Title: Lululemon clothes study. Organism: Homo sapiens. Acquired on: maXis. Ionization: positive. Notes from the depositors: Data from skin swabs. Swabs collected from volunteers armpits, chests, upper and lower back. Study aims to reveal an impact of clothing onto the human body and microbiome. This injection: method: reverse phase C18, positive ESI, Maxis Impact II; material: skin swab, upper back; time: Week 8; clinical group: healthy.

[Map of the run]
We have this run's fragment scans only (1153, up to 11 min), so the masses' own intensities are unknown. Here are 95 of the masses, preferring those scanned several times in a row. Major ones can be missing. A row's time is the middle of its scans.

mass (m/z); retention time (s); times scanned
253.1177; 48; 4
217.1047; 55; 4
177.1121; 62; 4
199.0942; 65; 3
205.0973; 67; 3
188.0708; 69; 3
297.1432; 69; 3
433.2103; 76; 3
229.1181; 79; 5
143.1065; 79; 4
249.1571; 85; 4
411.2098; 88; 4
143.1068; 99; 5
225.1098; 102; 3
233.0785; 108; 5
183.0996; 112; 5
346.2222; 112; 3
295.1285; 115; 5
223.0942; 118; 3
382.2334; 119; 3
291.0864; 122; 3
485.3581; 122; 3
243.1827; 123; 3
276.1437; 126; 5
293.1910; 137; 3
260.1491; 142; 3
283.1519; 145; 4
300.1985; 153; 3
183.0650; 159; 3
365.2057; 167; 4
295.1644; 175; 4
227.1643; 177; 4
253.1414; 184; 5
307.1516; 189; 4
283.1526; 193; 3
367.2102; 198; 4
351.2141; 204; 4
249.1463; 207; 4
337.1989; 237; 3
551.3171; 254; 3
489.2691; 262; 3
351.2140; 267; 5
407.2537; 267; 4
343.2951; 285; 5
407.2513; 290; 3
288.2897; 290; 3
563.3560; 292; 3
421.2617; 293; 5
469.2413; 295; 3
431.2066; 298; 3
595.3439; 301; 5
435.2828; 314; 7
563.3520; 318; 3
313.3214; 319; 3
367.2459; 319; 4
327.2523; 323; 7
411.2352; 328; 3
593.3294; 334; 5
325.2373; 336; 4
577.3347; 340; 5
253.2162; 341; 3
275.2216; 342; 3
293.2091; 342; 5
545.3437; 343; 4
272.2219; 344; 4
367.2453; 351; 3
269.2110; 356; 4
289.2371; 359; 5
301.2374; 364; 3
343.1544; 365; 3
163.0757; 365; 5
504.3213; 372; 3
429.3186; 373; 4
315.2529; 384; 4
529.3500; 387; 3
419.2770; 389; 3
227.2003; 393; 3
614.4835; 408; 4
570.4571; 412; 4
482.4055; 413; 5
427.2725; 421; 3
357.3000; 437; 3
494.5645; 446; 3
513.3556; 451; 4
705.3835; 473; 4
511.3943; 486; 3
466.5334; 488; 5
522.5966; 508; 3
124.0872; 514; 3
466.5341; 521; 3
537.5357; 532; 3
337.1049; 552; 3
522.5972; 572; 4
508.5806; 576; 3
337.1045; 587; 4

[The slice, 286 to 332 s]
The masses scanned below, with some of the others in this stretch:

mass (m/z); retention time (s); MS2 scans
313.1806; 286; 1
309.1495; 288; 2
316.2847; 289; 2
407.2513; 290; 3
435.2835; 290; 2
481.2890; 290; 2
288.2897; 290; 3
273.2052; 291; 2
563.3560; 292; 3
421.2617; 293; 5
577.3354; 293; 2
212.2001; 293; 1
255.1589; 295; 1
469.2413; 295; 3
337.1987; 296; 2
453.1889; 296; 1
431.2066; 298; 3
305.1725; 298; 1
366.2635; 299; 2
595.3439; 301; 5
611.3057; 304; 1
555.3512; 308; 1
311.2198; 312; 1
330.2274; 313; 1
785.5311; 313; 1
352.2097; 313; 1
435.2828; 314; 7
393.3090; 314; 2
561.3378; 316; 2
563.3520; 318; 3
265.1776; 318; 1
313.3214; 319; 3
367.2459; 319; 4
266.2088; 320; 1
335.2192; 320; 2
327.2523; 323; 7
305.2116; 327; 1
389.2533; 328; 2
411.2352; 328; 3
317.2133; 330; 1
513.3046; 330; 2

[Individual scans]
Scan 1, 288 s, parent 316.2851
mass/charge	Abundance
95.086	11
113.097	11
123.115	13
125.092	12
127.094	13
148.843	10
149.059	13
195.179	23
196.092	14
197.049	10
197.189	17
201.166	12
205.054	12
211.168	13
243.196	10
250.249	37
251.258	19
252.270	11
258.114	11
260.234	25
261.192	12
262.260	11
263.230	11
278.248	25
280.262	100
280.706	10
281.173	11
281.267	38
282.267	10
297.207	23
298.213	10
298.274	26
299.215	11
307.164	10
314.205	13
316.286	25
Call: Tentative composition C18H38NO3+.

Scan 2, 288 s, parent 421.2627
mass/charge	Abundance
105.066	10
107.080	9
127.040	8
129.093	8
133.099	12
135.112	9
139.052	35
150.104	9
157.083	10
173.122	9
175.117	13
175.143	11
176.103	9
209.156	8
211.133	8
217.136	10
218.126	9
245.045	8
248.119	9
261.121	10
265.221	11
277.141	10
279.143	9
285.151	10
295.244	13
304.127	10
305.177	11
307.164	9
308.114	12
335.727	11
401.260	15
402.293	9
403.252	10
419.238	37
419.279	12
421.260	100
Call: Mass differences fit H2O to 403.252, HF to 401.260. By mass alone: 129.093 C7H13O2+, 107.080 C3H11N2O2+. Formula: undetermined. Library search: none.

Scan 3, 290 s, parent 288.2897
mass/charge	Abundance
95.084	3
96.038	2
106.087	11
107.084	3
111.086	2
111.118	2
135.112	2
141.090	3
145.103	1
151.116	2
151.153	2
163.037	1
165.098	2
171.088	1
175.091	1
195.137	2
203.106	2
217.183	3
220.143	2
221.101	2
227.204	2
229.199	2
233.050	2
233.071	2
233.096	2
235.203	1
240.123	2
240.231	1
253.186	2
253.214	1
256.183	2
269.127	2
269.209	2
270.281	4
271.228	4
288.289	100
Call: Tentative composition C17H38NO2+.

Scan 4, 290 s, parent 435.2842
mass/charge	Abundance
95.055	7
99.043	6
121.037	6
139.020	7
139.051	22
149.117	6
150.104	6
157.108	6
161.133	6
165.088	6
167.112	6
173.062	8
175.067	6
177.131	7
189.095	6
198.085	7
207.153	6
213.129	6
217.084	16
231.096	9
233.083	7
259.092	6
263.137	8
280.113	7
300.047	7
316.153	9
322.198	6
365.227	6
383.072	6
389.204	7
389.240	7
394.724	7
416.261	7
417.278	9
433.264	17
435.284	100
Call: Mass differences fit C2H6O to 389.240. Formula: undetermined. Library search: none.

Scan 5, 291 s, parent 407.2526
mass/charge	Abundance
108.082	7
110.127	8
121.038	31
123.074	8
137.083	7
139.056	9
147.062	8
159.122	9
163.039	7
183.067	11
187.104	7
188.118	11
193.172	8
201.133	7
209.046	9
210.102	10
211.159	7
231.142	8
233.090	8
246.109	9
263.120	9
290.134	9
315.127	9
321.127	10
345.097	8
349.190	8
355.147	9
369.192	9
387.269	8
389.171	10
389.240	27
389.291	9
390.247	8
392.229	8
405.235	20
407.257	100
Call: Mass differences fit H2O to 389.240. By mass alone: 108.082 C7H10N+. Formula: undetermined. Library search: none.

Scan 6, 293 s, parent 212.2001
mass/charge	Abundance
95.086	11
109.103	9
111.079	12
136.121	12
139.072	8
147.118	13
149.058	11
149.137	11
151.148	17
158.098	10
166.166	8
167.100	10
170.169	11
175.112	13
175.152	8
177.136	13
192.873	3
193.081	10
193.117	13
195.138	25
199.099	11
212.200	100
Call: By mass alone: 95.086 C7H11+. Formula: undetermined. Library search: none.

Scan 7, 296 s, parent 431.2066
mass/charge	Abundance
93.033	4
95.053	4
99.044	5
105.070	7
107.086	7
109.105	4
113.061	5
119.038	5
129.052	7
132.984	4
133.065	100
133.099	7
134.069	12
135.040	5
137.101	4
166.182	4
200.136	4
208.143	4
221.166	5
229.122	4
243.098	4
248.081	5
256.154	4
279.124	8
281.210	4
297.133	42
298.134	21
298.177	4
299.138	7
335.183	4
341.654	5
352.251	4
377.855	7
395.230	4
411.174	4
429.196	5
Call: Tentative composition C24H31O7+.
Peak assignments:
m/z 335.183 C19H27O5+
m/z 297.133 C15H21O6+
m/z 279.124 C15H19O5+
m/z 133.065 C9H9O+
m/z 113.061 C6H9O2+
m/z 107.086 C8H11+
m/z 105.070 C8H9+
m/z 99.044 C5H7O2+

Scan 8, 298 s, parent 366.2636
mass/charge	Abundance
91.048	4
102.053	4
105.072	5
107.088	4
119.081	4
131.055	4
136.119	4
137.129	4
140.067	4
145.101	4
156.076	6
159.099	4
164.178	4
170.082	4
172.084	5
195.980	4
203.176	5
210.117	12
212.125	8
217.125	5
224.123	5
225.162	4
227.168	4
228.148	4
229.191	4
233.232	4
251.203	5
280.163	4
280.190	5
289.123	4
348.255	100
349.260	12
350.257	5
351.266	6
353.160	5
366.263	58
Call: Tentative composition C21H36NO4+.
Peak assignments:
m/z 366.263 C21H36NO4+ (precursor)
m/z 348.255 C21H34NO3+
m/z 280.190 C16H26NO3+
m/z 251.203 C16H27O2+
m/z 170.082 C8H12NO3+
m/z 145.101 C11H13+
m/z 102.053 C4H8NO2+

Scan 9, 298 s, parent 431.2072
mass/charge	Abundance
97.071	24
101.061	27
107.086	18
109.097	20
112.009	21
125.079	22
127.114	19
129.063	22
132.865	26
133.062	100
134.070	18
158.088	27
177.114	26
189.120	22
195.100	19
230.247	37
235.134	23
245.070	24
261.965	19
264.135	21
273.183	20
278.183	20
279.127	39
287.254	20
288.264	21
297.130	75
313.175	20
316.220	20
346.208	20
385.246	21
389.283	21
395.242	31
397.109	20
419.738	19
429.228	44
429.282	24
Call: The ion is C24H31O7+. This scan alone may not settle the call. Some main peaks are unassigned, so the spectrum may be mixed.

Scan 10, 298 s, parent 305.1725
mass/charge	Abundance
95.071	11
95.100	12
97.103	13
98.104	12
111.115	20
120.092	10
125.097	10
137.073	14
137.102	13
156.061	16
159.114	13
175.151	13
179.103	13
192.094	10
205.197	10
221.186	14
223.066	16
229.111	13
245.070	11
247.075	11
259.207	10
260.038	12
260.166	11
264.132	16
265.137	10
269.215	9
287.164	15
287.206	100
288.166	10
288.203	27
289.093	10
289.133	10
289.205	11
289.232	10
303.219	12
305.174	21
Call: Mass differences fit H2O to 287.164, C6H10O4 to 159.114. By mass alone: 111.115 C8H15+, 97.103 C7H13+. Formula: undetermined. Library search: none.

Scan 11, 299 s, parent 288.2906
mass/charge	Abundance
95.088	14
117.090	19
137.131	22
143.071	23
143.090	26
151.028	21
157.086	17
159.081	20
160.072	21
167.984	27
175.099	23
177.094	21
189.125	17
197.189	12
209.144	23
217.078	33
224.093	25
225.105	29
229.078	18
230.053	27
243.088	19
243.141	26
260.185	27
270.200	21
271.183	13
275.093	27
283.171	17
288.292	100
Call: Tentative composition C17H38NO2+. This scan alone may not settle the call. Some main peaks are unassigned, so the spectrum may be mixed.

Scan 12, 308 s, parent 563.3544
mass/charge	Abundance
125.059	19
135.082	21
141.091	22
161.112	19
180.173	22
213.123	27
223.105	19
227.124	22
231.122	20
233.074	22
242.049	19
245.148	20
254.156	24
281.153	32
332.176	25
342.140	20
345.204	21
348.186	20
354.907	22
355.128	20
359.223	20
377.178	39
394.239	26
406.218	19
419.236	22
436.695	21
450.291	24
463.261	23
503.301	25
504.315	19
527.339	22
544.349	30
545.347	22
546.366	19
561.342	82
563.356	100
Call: Mass differences fit H2O to 545.347, 2 H2O to 527.339. Ranked ion formulas (unconfirmed): C27H51N2O10+, score 0.37. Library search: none.

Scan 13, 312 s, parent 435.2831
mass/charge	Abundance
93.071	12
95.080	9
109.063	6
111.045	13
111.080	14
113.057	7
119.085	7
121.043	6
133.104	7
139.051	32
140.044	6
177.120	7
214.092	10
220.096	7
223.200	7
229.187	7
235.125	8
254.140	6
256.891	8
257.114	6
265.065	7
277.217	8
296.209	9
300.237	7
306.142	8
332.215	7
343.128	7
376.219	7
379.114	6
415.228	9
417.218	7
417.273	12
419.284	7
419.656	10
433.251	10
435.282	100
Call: Mass differences fit H2O to 417.273. By mass alone: 93.071 C7H9+. Formula: undetermined. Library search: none.

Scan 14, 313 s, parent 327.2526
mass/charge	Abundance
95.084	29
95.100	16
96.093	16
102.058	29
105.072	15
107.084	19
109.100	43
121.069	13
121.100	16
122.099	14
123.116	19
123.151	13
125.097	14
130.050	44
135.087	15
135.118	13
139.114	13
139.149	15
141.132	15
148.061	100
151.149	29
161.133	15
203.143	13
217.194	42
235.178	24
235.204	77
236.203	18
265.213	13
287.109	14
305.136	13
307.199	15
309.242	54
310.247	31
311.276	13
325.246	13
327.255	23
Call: Tentative composition C19H35O4+. Some main peaks are unassigned, so the spectrum may be mixed.

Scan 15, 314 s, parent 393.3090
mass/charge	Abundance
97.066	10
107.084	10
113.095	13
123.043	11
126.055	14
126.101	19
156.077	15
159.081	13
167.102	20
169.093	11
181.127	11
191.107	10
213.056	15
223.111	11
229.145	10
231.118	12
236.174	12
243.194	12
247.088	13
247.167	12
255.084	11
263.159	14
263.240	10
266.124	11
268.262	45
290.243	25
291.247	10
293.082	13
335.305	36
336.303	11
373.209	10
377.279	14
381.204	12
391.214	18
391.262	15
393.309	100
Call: Tentatively Myristamidopropyl betaine, CCCCCCCCCCCCCC(=O)NCCC[N+](C)(C)CC(=O)[O-] or a related isomer (C21H42N2O3, [M+Na]+). This scan alone may not settle the call.
Peak assignments:
m/z 393.309 C21H42N2NaO3+ (precursor)
m/z 377.279 C20H38N2NaO3+
m/z 290.243 C17H33NNaO+
m/z 268.262 C17H34NO+
m/z 263.240 C18H31O+
m/z 263.159 C14H24NaO3+
m/z 247.167 C14H24NaO2+
m/z 243.194 C14H27O3+
m/z 191.107 C12H15O2+
m/z 169.093 C6H14N2NaO2+
m/z 159.081 C11H11O+
m/z 126.055 C6H8NO2+
m/z 113.095 C7H13O+
m/z 97.066 C6H9O+

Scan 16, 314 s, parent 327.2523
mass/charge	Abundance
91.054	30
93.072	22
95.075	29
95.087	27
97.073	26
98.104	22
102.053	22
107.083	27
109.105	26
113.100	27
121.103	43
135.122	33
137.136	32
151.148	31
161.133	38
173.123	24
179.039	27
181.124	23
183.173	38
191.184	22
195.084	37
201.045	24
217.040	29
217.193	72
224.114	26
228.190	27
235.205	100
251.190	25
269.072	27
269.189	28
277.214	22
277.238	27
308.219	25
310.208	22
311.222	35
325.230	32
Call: Tentative composition C19H35O4+. Some main peaks are unassigned, so the spectrum may be mixed.

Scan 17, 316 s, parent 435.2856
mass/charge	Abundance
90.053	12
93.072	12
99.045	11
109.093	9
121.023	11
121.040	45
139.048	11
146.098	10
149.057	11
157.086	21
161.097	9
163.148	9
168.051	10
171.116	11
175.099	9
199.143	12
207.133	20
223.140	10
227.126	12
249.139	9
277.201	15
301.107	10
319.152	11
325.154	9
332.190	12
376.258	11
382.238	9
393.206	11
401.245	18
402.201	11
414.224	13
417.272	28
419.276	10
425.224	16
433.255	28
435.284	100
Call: Mass differences fit H2O to 417.272. By mass alone: 93.072 C7H9+, 90.053 C3H8NO2+. Formula: undetermined. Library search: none.

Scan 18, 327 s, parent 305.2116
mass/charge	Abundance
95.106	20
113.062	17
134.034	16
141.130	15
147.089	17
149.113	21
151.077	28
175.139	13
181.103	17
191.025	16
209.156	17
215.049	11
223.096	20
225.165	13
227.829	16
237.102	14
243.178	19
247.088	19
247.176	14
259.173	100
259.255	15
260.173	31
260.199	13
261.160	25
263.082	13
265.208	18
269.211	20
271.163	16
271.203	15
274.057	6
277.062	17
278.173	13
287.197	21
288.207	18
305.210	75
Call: Mass differences fit C2H6O to 259.173. By mass alone: 113.062 C6H9O2+. Formula: undetermined. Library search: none.

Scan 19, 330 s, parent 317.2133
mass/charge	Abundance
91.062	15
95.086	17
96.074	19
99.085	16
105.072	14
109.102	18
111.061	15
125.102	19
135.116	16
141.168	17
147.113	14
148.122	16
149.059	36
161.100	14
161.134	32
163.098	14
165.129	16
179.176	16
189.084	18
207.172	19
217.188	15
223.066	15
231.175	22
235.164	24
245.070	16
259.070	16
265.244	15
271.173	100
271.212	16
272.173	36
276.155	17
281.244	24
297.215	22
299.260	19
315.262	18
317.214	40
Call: Mass differences fit C2H6O to 271.173. By mass alone: 109.102 C8H13+, 95.086 C7H11+. Formula: undetermined. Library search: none.

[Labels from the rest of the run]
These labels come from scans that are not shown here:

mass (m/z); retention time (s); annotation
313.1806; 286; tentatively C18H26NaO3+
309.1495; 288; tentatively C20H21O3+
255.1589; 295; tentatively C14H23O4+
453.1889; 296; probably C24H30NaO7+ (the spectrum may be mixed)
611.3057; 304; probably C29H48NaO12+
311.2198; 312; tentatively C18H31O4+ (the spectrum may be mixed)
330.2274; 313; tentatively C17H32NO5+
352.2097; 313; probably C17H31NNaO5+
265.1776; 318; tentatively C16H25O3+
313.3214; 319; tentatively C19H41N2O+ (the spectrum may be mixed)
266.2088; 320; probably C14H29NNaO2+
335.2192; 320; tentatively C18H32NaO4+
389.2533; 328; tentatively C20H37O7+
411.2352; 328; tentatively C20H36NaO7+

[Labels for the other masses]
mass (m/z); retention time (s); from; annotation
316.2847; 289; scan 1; tentatively C18H38NO3+
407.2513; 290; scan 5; not assigned
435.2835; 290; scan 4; not assigned
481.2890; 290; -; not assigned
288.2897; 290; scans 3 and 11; tentatively C17H38NO2+
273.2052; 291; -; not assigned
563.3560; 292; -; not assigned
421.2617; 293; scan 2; not assigned
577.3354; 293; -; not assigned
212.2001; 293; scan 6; not assigned
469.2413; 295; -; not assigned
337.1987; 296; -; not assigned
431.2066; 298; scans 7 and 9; tentatively C24H31O7+
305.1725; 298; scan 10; not assigned
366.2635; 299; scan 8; tentatively C21H36NO4+
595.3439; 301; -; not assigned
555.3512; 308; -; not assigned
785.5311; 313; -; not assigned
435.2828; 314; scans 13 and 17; not assigned
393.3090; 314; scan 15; tentatively Myristamidopropyl betaine or an isomer, C21H42N2O3 [M+Na]+, usually a lab contaminant
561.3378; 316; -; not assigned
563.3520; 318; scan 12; not assigned
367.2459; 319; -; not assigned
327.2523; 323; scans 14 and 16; tentatively C19H35O4+ (the spectrum may be mixed)
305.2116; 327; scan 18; not assigned
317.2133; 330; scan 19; not assigned
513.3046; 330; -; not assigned